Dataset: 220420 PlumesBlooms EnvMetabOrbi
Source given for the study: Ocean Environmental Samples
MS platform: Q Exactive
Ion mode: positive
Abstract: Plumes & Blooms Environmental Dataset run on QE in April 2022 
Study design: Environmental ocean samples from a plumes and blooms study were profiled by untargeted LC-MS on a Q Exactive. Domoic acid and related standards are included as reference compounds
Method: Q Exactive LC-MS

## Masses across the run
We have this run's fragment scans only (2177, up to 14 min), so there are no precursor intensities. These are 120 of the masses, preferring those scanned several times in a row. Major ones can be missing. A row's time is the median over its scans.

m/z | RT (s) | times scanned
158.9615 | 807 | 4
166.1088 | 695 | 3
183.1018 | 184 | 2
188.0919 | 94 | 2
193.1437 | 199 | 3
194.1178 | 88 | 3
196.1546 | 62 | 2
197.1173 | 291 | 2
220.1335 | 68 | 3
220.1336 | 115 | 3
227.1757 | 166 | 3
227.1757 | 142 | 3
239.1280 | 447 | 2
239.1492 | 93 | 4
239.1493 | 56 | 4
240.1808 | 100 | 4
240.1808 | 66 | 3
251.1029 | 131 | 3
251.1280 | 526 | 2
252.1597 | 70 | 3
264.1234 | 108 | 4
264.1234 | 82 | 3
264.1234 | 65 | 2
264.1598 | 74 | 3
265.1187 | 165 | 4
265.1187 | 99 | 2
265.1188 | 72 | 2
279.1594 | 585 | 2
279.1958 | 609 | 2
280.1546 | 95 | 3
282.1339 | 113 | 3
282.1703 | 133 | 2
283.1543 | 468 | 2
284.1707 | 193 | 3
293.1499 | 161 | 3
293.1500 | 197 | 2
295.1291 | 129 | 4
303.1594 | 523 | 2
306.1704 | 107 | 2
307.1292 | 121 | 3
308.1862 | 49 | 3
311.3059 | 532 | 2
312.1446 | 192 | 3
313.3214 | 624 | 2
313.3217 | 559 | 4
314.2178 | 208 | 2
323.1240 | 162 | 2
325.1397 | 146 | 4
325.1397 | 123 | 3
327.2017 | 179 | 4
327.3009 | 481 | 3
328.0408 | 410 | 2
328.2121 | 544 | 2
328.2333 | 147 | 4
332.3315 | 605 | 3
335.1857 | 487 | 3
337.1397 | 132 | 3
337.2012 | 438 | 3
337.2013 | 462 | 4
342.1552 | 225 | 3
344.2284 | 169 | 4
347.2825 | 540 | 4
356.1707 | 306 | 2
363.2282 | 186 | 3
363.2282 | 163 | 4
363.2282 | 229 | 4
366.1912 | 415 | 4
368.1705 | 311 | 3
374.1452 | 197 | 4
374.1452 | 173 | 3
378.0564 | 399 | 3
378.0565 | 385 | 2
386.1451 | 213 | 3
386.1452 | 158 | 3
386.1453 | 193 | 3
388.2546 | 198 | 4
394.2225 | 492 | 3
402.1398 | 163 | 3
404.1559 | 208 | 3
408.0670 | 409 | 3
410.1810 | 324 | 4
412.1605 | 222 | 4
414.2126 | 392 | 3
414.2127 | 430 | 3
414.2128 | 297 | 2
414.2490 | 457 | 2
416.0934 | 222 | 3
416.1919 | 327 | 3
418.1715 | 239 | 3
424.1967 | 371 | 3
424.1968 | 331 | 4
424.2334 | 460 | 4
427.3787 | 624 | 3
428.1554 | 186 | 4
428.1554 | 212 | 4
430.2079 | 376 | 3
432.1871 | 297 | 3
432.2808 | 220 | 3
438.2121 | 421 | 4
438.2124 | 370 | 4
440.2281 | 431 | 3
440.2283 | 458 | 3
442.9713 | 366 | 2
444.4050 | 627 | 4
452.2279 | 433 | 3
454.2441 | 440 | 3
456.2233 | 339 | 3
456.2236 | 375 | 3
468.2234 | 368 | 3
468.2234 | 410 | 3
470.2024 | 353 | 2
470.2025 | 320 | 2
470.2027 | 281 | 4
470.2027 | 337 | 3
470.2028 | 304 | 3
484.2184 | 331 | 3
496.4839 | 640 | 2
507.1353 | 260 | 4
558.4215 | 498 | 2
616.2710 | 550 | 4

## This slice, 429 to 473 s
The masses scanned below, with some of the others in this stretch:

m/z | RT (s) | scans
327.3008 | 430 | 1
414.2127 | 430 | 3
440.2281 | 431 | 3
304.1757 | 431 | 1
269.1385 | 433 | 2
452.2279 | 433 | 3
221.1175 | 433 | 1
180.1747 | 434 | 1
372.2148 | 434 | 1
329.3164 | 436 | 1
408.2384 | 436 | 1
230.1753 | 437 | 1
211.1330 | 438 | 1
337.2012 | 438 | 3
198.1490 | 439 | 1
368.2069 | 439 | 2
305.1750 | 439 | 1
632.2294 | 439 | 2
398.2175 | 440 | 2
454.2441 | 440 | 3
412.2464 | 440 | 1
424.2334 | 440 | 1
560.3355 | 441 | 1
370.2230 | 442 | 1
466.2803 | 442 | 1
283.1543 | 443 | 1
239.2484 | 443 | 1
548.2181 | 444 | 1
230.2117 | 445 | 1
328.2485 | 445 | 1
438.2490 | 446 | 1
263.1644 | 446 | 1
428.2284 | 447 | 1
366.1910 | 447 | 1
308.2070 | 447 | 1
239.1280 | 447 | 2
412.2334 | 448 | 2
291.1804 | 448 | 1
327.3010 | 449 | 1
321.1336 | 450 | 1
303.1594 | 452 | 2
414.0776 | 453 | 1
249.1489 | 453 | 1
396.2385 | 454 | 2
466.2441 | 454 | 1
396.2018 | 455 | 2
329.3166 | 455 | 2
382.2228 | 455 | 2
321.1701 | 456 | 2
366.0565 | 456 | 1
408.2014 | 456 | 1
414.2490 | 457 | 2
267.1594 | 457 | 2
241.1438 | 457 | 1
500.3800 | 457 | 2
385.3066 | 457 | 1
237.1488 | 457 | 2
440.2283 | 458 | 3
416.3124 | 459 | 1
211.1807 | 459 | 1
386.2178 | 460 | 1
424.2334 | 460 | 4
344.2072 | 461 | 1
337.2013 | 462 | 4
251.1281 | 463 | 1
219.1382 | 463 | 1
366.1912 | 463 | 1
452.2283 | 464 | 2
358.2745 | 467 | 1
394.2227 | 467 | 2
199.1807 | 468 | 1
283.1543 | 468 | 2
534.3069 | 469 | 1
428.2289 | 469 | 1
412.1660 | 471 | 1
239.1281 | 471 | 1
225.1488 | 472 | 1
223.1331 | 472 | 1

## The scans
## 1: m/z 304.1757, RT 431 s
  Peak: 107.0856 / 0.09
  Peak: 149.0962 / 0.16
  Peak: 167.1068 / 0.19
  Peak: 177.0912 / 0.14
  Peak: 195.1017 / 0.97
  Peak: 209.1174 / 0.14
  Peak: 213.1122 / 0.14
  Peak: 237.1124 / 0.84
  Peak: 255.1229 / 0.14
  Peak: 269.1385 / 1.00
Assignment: Composition C14H26NO6+; not identified further.
Annotated peaks:
  269.1385 C14H21O5+ (H2O + NH3 lost)
  255.1229 C13H19O5+
  237.1124 C13H17O4+
  213.1122 C11H17O4+ (C3H9NO2 lost)
  209.1174 C12H17O3+
  195.1017 C11H15O3+
  177.0912 C11H13O2+
  167.1068 C10H15O2+
  149.0962 C10H13O+
  107.0856 C8H11+

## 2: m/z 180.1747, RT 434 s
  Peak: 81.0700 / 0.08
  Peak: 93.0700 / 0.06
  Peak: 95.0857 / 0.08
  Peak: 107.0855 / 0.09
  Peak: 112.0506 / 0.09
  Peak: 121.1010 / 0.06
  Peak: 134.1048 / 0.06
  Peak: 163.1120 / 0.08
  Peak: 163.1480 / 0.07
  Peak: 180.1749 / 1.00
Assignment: Ion C12H22N+, likely [M+H]+ of C12H21N; structure open.
Possible structures for C12H21N [M+H]+ (probability):
  rimantadine, CC(N)C12CC3CC(CC(C3)C1)C2: 0.22
  something else: 0.78
Annotated peaks:
  180.1749 C12H22N+ (precursor)
  163.1480 C12H19+ (NH3 lost)
  121.1010 C9H13+ (C3H9N lost)
  107.0855 C8H11+ (C4H11N lost)
  95.0857 C7H11+ (C5H11N lost)
  93.0700 C7H9+ (C5H13N lost)
  81.0700 C6H9+ (C6H13N lost)

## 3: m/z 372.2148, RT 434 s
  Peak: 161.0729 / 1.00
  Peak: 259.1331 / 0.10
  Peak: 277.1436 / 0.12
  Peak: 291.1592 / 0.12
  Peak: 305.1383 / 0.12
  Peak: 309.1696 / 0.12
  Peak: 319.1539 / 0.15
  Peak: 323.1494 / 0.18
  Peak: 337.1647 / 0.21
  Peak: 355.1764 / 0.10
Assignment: Reads as calcium adduct ion (CaC14H35N3O4Na+).

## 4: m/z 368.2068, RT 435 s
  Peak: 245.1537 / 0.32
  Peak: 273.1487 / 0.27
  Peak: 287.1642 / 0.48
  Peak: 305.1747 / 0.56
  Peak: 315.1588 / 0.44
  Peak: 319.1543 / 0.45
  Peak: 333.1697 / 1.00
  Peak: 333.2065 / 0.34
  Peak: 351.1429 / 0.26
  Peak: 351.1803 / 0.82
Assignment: Ion C19H30NO6+, likely [M+NH4]+ of C19H26O6; structure open.
Annotated peaks:
  351.1803 C19H27O6+ (NH3 lost)
  333.1697 C19H25O5+ (H2O + NH3 lost)
  319.1543 C18H23O5+
  315.1588 C19H23O4+ (2 H2O + NH3 lost)
  305.1747 C18H25O4+ (CH5NO2 lost)
  287.1642 C18H23O3+
  273.1487 C17H21O3+
  245.1537 C16H21O2+

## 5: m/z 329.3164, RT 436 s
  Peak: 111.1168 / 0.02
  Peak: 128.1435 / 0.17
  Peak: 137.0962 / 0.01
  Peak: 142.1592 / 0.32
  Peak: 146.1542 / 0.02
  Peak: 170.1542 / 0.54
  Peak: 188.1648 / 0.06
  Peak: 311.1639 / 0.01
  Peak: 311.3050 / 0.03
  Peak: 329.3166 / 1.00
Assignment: Ion C19H41N2O2+, likely [M+H]+ of C19H40N2O2; structure open.
Annotated peaks:
  329.3166 C19H41N2O2+ (precursor)
  188.1648 C10H22NO2+
  170.1542 C10H20NO+
  142.1592 C9H20N+
  128.1435 C8H18N+

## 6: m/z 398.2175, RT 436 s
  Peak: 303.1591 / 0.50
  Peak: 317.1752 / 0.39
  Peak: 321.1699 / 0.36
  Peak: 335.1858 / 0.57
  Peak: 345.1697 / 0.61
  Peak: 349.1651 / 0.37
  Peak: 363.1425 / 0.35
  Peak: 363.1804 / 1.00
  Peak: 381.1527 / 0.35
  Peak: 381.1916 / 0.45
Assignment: Ion C20H32NO7+, likely [M+NH4]+ of C20H28O7; structure open.
Annotated peaks:
  381.1916 C20H29O7+ (NH3 lost)
  363.1804 C20H27O6+ (H2O + NH3 lost)
  349.1651 C19H25O6+
  345.1697 C20H25O5+ (2 H2O + NH3 lost)
  335.1858 C19H27O5+ (CH5NO2 lost)
  321.1699 C18H25O5+ (C2H7NO2 lost)
  317.1752 C19H25O4+
  303.1591 C18H23O4+

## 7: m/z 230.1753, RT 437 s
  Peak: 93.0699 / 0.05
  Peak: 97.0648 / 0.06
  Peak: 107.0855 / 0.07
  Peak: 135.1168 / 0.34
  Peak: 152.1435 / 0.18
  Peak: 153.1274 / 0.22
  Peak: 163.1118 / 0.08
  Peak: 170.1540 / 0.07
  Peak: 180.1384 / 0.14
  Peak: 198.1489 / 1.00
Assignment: Ion C12H24NO3+, likely [M+H]+ of C12H23NO3; structure open. Class: Fatty Acyls.
Annotated peaks:
  198.1489 C11H20NO2+ (CH4O lost)
  180.1384 C11H18NO+
  170.1540 C10H20NO+ (C2H4O2 lost)
  163.1118 C11H15O+
  153.1274 C10H17O+ (C2H7NO2 lost)
  152.1435 C10H18N+ (C2H6O3 lost)
  135.1168 C10H15+
  107.0855 C8H11+
  97.0648 C6H9O+
  93.0699 C7H9+

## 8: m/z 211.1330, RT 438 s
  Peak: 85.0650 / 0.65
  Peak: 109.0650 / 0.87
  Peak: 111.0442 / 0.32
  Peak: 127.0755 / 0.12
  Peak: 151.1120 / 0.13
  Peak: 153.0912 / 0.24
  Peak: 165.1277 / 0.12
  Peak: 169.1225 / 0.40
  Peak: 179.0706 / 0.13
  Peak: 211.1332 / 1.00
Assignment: Composition C12H19O3+; not identified further.
Annotated peaks:
  211.1332 C12H19O3+ (precursor)
  169.1225 C10H17O2+ (C2H2O lost)
  165.1277 C11H17O+ (CH2O2 lost)
  153.0912 C9H13O2+ (C3H6O lost)
  151.1120 C10H15O+ (C2H4O2 lost)
  127.0755 C7H11O2+ (C5H8O lost)
  111.0442 C6H7O2+
  109.0650 C7H9O+
  85.0650 C5H9O+

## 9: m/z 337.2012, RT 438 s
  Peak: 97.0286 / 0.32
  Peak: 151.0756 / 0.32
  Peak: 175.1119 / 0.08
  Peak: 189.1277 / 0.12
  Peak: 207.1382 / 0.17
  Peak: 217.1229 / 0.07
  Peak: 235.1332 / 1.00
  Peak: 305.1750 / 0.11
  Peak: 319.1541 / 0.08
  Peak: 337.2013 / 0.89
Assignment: Composition C19H29O5+; not identified further.
Annotated peaks:
  337.2013 C19H29O5+ (precursor)
  305.1750 C18H25O4+ (CH4O lost)
  235.1332 C14H19O3+
  217.1229 C14H17O2+
  207.1382 C13H19O2+
  189.1277 C13H17O+
  175.1119 C12H15O+
  151.0756 C9H11O2+
  97.0286 C5H5O2+

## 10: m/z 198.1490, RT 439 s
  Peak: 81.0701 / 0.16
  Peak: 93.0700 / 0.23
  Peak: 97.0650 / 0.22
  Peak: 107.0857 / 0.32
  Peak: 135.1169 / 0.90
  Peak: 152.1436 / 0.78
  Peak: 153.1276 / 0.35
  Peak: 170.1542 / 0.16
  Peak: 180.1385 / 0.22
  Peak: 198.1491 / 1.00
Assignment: Composition C11H20NO2+; not identified further.
Annotated peaks:
  198.1491 C11H20NO2+ (precursor)
  180.1385 C11H18NO+ (H2O lost)
  170.1542 C10H20NO+ (CO lost)
  153.1276 C10H17O+ (CH3NO lost)
  152.1436 C10H18N+ (CH2O2 lost)
  135.1169 C10H15+ (CH5NO2 lost)
  107.0857 C8H11+ (C3H9NO2 lost)
  97.0650 C6H9O+
  93.0700 C7H9+
  81.0701 C6H9+

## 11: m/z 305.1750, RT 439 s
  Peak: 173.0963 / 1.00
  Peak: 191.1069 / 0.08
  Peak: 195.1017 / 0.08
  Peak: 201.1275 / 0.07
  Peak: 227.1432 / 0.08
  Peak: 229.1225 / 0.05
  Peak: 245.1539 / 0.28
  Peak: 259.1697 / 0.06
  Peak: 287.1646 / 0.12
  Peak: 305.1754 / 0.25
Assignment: Composition C18H25O4+; not identified further.
Annotated peaks:
  305.1754 C18H25O4+ (precursor)
  287.1646 C18H23O3+ (H2O lost)
  259.1697 C17H23O2+ (CH2O2 lost)
  245.1539 C16H21O2+ (C2H4O2 lost)
  229.1225 C15H17O2+ (C3H8O2 lost)
  227.1432 C16H19O+ (C2H6O3 lost)
  201.1275 C14H17O+
  195.1017 C11H15O3+
  191.1069 C12H15O2+
  173.0963 C12H13O+

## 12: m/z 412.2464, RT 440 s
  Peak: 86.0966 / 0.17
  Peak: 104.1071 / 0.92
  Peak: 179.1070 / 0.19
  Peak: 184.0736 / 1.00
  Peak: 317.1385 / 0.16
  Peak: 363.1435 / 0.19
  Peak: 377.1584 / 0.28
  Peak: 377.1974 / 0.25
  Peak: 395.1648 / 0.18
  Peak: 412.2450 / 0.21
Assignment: Level 3: LPC 10:0 | C18H38NO7P | [M+H]+.
Annotated peaks:
  412.2450 C18H39NO7P+ (precursor)
  184.0736 C5H15NO4P+
  179.1070 C11H15O2+
  104.1071 C5H14NO+
  86.0966 C5H12N+

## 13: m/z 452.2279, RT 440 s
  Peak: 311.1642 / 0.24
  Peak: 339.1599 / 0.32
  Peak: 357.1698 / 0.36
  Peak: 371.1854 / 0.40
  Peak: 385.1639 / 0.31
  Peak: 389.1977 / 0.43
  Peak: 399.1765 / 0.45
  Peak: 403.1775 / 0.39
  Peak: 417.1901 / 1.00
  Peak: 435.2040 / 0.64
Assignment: Ion C23H34NO8+, likely [M+NH4]+ of C23H30O8; structure open.
Annotated peaks:
  417.1901 C23H29O7+ (H2O + NH3 lost)
  385.1639 C22H25O6+
  371.1854 C22H27O5+
  357.1698 C21H25O5+
  339.1599 C21H23O4+
  311.1642 C20H23O3+

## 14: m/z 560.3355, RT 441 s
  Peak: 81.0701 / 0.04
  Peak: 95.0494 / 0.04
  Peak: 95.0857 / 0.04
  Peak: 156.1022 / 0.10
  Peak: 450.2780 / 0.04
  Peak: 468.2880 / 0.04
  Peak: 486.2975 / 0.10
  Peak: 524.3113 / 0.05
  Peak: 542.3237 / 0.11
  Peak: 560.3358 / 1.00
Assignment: Tentative formulas, best first: C28H51NO8P+ 0.87. If right, neutral C28H50NO8P, [M+H]+. Assuming C28H51NO8P+: fragments: 542.3237 C28H49NO7P+, 486.2975 C25H45NO6P+, 468.2880 C25H43NO5P+, 450.2780 C25H41NO4P+, 156.1022 C8H14NO2+, 95.0857 C7H11+, 95.0494 C6H7O+, 81.0701 C6H9+.

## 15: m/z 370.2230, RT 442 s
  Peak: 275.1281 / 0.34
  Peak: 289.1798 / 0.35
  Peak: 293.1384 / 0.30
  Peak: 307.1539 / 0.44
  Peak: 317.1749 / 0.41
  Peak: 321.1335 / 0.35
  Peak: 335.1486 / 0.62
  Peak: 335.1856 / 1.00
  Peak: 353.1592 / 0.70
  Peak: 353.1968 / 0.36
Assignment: Ion C19H32NO6+, likely [M+NH4]+ of C19H28O6; structure open.
Annotated peaks:
  353.1968 C19H29O6+ (NH3 lost)
  335.1856 C19H27O5+ (H2O + NH3 lost)
  317.1749 C19H25O4+ (2 H2O + NH3 lost)
  307.1539 C17H23O5+
  293.1384 C16H21O5+
  289.1798 C18H25O3+
  275.1281 C16H19O4+

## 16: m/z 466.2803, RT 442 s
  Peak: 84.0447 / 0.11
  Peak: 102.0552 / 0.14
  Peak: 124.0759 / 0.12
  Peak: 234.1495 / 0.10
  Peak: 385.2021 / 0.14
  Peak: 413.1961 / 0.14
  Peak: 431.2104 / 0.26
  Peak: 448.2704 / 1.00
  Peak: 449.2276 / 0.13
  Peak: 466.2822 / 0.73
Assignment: Composition C25H40NO7+; not identified further.
Annotated peaks:
  466.2822 C25H40NO7+ (precursor)
  448.2704 C25H38NO6+ (H2O lost)
  385.2021 C23H29O5+
  234.1495 C14H20NO2+
  124.0759 C7H10NO+
  102.0552 C4H8NO2+
  84.0447 C4H6NO+

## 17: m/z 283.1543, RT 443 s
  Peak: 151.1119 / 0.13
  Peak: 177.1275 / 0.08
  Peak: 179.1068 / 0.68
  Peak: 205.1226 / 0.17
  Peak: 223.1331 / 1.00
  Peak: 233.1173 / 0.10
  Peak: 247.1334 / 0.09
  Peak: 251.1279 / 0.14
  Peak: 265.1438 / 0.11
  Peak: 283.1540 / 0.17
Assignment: Ion C15H23O5+, likely [M+H]+ of C15H22O5; structure open.
Annotated peaks:
  283.1540 C15H23O5+ (precursor)
  265.1438 C15H21O4+ (H2O lost)
  251.1279 C14H19O4+ (CH4O lost)
  247.1334 C15H19O3+ (2 H2O lost)
  233.1173 C14H17O3+
  223.1331 C13H19O3+ (C2H4O2 lost)
  205.1226 C13H17O2+ (C2H6O3 lost)
  179.1068 C11H15O2+
  177.1275 C12H17O+
  151.1119 C10H15O+

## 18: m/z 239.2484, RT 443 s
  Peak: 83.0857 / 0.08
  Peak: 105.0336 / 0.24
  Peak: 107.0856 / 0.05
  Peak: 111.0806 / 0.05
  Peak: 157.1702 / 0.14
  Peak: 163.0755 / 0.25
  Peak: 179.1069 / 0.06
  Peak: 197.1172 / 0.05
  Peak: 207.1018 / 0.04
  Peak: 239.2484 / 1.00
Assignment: Best ion formula, uncertain: C15H31N2+. This spectrum alone may not be enough to confirm it.

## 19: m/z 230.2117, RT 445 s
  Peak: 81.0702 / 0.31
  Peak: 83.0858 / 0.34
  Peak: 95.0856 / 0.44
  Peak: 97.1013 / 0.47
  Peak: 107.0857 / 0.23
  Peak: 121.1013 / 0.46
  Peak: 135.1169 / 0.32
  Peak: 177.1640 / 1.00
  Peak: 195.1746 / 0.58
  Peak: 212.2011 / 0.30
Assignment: Composition C13H28NO2+; not identified further. Class: Fatty Acyls.
Annotated peaks:
  212.2011 C13H26NO+ (H2O lost)
  195.1746 C13H23O+ (H2O + NH3 lost)
  177.1640 C13H21+ (2 H2O + NH3 lost)
  135.1169 C10H15+
  121.1013 C9H13+
  107.0857 C8H11+
  97.1013 C7H13+
  95.0856 C7H11+
  83.0858 C6H11+
  81.0702 C6H9+

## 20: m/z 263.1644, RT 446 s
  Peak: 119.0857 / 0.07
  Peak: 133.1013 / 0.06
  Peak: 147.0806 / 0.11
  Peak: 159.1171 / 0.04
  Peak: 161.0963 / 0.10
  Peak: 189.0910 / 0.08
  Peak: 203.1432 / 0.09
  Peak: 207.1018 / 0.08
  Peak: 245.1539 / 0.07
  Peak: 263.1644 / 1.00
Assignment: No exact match. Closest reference: Terrecyclic Acid, C=C1C(=O)CC2C3CCC(C(=O)O)C12CC3(C)C ([M+H]+ 249.1485), shifted by +14.0157 (+CH2). Likely C16H22O3, observed as [M+H]+. Treat the relationship as a lead only.
Annotated peaks:
  263.1644 C16H23O3+ (precursor)
  245.1539 C16H21O2+ (H2O lost)
  207.1018 C12H15O3+ (C4H8 lost)
  203.1432 C14H19O+ (C2H4O2 lost)
  189.0910 C12H13O2+ (C4H10O lost)
  161.0963 C11H13O+
  159.1171 C12H15+
  147.0806 C10H11O+
  133.1013 C10H13+
  119.0857 C9H11+

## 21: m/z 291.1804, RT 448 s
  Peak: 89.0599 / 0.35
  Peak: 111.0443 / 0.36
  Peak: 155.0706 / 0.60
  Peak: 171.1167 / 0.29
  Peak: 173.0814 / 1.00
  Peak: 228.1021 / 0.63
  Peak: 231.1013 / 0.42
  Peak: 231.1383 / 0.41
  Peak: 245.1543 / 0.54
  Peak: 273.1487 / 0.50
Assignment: Ion C14H27O6+, likely [M+H]+ of C14H26O6; structure open.
Possible structures for C14H26O6 [M+H]+ (probability):
  6-[2-(2-butoxyethoxy)ethoxy]-6-oxohexanoic acid, CCCCOCCOCCOC(=O)CCCCC(=O)O: 0.19
  something else: 0.81
Annotated peaks:
  173.0814 C8H13O4+
  171.1167 C13H15+
  155.0706 C8H11O3+
  111.0443 C6H7O2+
  89.0599 C4H9O2+

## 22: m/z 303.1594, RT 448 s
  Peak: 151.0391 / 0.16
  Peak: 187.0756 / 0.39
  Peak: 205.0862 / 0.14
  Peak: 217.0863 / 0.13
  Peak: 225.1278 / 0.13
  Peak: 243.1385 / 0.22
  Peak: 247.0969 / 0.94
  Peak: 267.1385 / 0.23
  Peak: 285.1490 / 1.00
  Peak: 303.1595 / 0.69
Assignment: Composition C18H23O4+; not identified further.
Annotated peaks:
  303.1595 C18H23O4+ (precursor)
  285.1490 C18H21O3+ (H2O lost)
  267.1385 C18H19O2+ (2 H2O lost)
  247.0969 C14H15O4+ (C4H8 lost)
  243.1385 C16H19O2+ (C2H4O2 lost)
  225.1278 C16H17O+ (C2H6O3 lost)
  217.0863 C13H13O3+ (C5H10O lost)
  205.0862 C12H13O3+ (C6H10O lost)
  187.0756 C12H11O2+
  151.0391 C8H7O3+

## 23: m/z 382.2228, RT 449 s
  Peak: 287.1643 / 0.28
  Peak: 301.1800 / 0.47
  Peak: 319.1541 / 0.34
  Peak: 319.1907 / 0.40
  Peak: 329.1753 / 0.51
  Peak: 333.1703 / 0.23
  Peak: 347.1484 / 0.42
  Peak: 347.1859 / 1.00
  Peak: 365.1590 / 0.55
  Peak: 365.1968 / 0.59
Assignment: Ion C20H32NO6+, likely [M+NH4]+ of C20H28O6; structure open.
Annotated peaks:
  365.1968 C20H29O6+ (NH3 lost)
  347.1859 C20H27O5+ (H2O + NH3 lost)
  333.1703 C19H25O5+
  329.1753 C20H25O4+ (2 H2O + NH3 lost)
  319.1907 C19H27O4+ (CH5NO2 lost)
  319.1541 C18H23O5+
  301.1800 C19H25O3+
  287.1643 C18H23O3+

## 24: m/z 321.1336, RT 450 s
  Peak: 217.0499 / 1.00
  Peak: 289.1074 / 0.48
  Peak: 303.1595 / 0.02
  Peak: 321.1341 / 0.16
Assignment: Composition C17H21O6+; not identified further.
Annotated peaks:
  321.1341 C17H21O6+ (precursor)
  289.1074 C16H17O5+ (CH4O lost)
  217.0499 C12H9O4+

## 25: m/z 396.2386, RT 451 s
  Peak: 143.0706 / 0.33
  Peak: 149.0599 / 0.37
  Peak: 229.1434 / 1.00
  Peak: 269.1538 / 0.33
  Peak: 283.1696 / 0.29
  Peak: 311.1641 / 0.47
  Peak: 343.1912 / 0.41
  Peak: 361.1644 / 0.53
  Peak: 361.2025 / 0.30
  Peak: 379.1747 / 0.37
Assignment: Ion C21H34NO6+, likely [M+NH4]+ of C21H30O6; structure open.
Annotated peaks:
  361.2025 C21H29O5+ (H2O + NH3 lost)
  343.1912 C21H27O4+ (2 H2O + NH3 lost)
  311.1641 C20H23O3+
  283.1696 C19H23O2+
  269.1538 C18H21O2+
  229.1434 C12H21O4+
  149.0599 C9H9O2+
  143.0706 C7H11O3+

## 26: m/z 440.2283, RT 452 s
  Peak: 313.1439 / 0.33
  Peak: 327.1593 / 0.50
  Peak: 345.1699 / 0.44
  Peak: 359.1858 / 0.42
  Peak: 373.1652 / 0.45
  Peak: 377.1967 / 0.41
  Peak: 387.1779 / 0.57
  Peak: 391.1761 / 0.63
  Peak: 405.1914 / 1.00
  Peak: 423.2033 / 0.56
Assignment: Ion C22H34NO8+, likely [M+NH4]+ of C22H30O8; structure open.
Annotated peaks:
  405.1914 C22H29O7+ (H2O + NH3 lost)
  391.1761 C21H27O7+
  377.1967 C21H29O6+ (CH5NO2 lost)
  373.1652 C21H25O6+
  359.1858 C21H27O5+
  345.1699 C20H25O5+
  327.1593 C20H23O4+
  313.1439 C19H21O4+

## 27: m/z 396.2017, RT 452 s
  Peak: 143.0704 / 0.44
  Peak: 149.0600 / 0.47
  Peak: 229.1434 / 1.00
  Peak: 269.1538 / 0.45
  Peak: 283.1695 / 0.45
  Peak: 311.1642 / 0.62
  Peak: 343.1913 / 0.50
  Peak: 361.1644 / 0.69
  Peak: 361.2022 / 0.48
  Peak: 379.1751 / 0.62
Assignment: Ion C20H30NO7+, likely [M+NH4]+ of C20H26O7; structure open.
Annotated peaks:
  379.1751 C20H27O7+ (NH3 lost)
  361.1644 C20H25O6+ (H2O + NH3 lost)
  283.1695 C19H23O2+
  269.1538 C18H21O2+
  229.1434 C12H21O4+
  149.0600 C9H9O2+
  143.0704 C7H11O3+

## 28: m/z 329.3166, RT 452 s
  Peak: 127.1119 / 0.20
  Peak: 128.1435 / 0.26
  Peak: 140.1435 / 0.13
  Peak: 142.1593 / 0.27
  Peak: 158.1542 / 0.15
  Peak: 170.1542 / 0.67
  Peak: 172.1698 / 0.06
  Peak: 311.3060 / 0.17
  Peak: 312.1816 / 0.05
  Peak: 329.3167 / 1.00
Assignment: Composition C19H41N2O2+; not identified further.
Annotated peaks:
  329.3167 C19H41N2O2+ (precursor)
  311.3060 C19H39N2O+ (H2O lost)
  172.1698 C10H22NO+
  170.1542 C10H20NO+
  158.1542 C9H20NO+
  142.1593 C9H20N+
  140.1435 C9H18N+
  128.1435 C8H18N+
  127.1119 C8H15O+

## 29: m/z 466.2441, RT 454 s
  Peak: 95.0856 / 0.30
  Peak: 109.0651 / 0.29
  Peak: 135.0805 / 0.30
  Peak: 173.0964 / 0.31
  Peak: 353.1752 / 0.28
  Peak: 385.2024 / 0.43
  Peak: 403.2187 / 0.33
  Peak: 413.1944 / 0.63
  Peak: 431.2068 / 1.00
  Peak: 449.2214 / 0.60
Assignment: Ion C24H36NO8+, likely [M+NH4]+ of C24H32O8; structure open.
Annotated peaks:
  431.2068 C24H31O7+ (H2O + NH3 lost)
  385.2024 C23H29O5+
  353.1752 C22H25O4+
  173.0964 C12H13O+
  135.0805 C9H11O+
  109.0651 C7H9O+
  95.0856 C7H11+

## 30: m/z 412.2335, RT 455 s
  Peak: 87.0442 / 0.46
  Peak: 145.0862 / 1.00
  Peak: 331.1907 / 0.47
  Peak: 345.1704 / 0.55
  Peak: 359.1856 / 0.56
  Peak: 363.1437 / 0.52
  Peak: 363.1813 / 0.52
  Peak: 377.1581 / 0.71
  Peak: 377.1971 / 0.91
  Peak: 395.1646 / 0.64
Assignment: Ion C21H34NO7+, likely [M+NH4]+ of C21H30O7; structure open.
Annotated peaks:
  377.1971 C21H29O6+ (H2O + NH3 lost)
  363.1813 C20H27O6+
  359.1856 C21H27O5+ (2 H2O + NH3 lost)
  345.1704 C20H25O5+
  331.1907 C20H27O4+
  145.0862 C7H13O3+
  87.0442 C4H7O2+

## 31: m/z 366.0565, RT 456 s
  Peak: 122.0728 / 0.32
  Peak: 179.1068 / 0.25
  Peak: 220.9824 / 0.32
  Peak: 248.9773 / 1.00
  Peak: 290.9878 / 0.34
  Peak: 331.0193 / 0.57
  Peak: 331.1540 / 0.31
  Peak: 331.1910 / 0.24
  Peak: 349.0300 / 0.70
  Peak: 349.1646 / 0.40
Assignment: Mass differences fit NH3 to 349.0300, H2O + NH3 to 331.0193. Tentative formulas, best first: C17H17ClNO4S+ 0.29; C10H18NNaO10P+ 0.24.

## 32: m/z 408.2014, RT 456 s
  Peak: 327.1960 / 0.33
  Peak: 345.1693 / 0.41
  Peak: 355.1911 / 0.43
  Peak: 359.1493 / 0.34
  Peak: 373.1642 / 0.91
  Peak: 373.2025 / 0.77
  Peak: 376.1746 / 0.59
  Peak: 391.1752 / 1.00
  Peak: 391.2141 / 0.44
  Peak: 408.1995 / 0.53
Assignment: Mass differences fit NH3 to 391.1752, CH4O to 376.1746, H2O + NH3 to 373.1642.

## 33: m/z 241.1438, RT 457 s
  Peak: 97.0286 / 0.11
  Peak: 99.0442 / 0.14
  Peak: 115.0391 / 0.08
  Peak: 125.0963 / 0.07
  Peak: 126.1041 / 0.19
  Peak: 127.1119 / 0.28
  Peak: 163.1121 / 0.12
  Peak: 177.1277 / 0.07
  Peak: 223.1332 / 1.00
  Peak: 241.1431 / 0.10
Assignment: Ion C13H21O4+, likely [M+H]+ of C13H20O4; structure open.
Annotated peaks:
  241.1431 C13H21O4+ (precursor)
  223.1332 C13H19O3+ (H2O lost)
  177.1277 C12H17O+ (CH2O2 + H2O lost)
  163.1121 C11H15O+ (C2H6O3 lost)
  127.1119 C8H15O+
  125.0963 C8H13O+
  115.0391 C5H7O3+
  99.0442 C5H7O2+
  97.0286 C5H5O2+

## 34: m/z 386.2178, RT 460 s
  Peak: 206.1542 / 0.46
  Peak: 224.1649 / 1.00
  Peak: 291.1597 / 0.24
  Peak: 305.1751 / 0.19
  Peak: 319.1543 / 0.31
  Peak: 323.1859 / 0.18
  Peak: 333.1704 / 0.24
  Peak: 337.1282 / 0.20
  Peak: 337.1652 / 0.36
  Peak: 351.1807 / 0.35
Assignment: Ion C19H32NO7+, likely [M+H]+ of C19H31NO7; structure open.
Annotated peaks:
  351.1807 C19H27O6+ (H2O + NH3 lost)
  337.1652 C18H25O6+
  333.1704 C19H25O5+ (2 H2O + NH3 lost)
  323.1859 C18H27O5+ (CH5NO2 lost)
  319.1543 C18H23O5+
  305.1751 C18H25O4+
  291.1597 C17H23O4+
  224.1649 C13H22NO2+
  206.1542 C13H20NO+

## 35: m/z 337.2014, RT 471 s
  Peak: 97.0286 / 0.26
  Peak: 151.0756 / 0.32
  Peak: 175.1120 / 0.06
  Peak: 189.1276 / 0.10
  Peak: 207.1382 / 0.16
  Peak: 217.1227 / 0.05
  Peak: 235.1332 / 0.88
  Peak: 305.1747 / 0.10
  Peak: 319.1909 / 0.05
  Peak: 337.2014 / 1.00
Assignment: Ion C19H29O5+, likely [M+H]+ of C19H28O5; structure open.
Annotated peaks:
  337.2014 C19H29O5+ (precursor)
  319.1909 C19H27O4+ (H2O lost)
  305.1747 C18H25O4+ (CH4O lost)
  235.1332 C14H19O3+
  217.1227 C14H17O2+
  207.1382 C13H19O2+
  189.1276 C13H17O+
  175.1120 C12H15O+
  151.0756 C9H11O2+
  97.0286 C5H5O2+

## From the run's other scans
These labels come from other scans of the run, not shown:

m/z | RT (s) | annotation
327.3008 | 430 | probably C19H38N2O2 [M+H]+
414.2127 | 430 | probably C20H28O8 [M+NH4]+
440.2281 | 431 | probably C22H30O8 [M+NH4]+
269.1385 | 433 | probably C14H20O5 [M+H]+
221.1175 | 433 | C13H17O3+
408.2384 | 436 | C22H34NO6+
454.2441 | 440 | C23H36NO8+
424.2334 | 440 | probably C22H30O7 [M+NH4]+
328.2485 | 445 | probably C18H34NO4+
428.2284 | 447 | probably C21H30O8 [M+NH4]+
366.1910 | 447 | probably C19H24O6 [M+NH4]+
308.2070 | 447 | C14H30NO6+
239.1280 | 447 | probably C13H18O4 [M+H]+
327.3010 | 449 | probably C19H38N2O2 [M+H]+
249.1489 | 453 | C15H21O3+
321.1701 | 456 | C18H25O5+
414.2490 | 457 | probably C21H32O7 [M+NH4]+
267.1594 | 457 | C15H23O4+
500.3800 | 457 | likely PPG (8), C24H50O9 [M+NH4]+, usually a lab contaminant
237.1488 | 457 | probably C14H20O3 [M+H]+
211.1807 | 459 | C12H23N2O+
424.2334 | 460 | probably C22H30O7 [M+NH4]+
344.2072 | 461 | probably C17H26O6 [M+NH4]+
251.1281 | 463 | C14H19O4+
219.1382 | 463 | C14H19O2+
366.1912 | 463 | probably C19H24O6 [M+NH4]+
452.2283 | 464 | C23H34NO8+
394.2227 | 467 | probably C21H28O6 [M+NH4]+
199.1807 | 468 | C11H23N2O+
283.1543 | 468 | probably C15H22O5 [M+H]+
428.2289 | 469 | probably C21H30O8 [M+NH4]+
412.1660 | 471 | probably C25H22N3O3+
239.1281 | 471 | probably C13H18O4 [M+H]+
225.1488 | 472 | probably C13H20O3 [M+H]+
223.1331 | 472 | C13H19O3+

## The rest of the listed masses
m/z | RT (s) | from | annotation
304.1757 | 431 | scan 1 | C14H26NO6+
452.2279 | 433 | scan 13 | probably C23H30O8 [M+NH4]+
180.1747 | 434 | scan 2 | probably C12H21N [M+H]+
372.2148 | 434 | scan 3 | probably a calcium adduct ion
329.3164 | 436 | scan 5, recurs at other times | probably C19H40N2O2 [M+H]+ (perhaps background, or a peak's tail)
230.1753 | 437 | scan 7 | probably C12H23NO3 [M+H]+
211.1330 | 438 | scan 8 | C12H19O3+
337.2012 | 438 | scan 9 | C19H29O5+
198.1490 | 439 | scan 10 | C11H20NO2+
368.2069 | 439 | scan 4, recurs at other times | probably C19H26O6 [M+NH4]+ (perhaps background, or a peak's tail)
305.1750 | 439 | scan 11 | C18H25O4+
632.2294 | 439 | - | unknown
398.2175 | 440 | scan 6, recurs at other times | probably C20H28O7 [M+NH4]+ (perhaps background, or a peak's tail)
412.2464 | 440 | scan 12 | LPC 10:0, C18H38NO7P [M+H]+
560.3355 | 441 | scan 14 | unknown
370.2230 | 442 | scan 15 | probably C19H28O6 [M+NH4]+
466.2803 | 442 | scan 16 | C25H40NO7+
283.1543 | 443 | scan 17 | probably C15H22O5 [M+H]+
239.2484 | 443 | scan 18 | tentatively C15H31N2+
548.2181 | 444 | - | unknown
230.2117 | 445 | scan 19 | C13H28NO2+
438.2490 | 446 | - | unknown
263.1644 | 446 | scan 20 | probably C16H22O3 [M+H]+
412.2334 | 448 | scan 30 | probably C21H30O7 [M+NH4]+
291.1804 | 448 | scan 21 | probably C14H26O6 [M+H]+
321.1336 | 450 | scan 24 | C17H21O6+
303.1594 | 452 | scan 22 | C18H23O4+
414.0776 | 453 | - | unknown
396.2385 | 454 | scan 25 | probably C21H30O6 [M+NH4]+
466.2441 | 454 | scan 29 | probably C24H32O8 [M+NH4]+
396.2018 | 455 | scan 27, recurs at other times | probably C20H26O7 [M+NH4]+ (perhaps background, or a peak's tail)
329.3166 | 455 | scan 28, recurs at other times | C19H41N2O2+ (perhaps background, or a peak's tail)
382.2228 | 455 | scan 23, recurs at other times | probably C20H28O6 [M+NH4]+ (perhaps background, or a peak's tail)
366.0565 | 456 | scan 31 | unknown
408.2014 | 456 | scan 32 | unknown
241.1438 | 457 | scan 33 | probably C13H20O4 [M+H]+
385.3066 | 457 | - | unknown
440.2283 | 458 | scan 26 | probably C22H30O8 [M+NH4]+
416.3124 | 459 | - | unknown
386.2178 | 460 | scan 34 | probably C19H31NO7 [M+H]+
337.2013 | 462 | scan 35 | probably C19H28O5 [M+H]+
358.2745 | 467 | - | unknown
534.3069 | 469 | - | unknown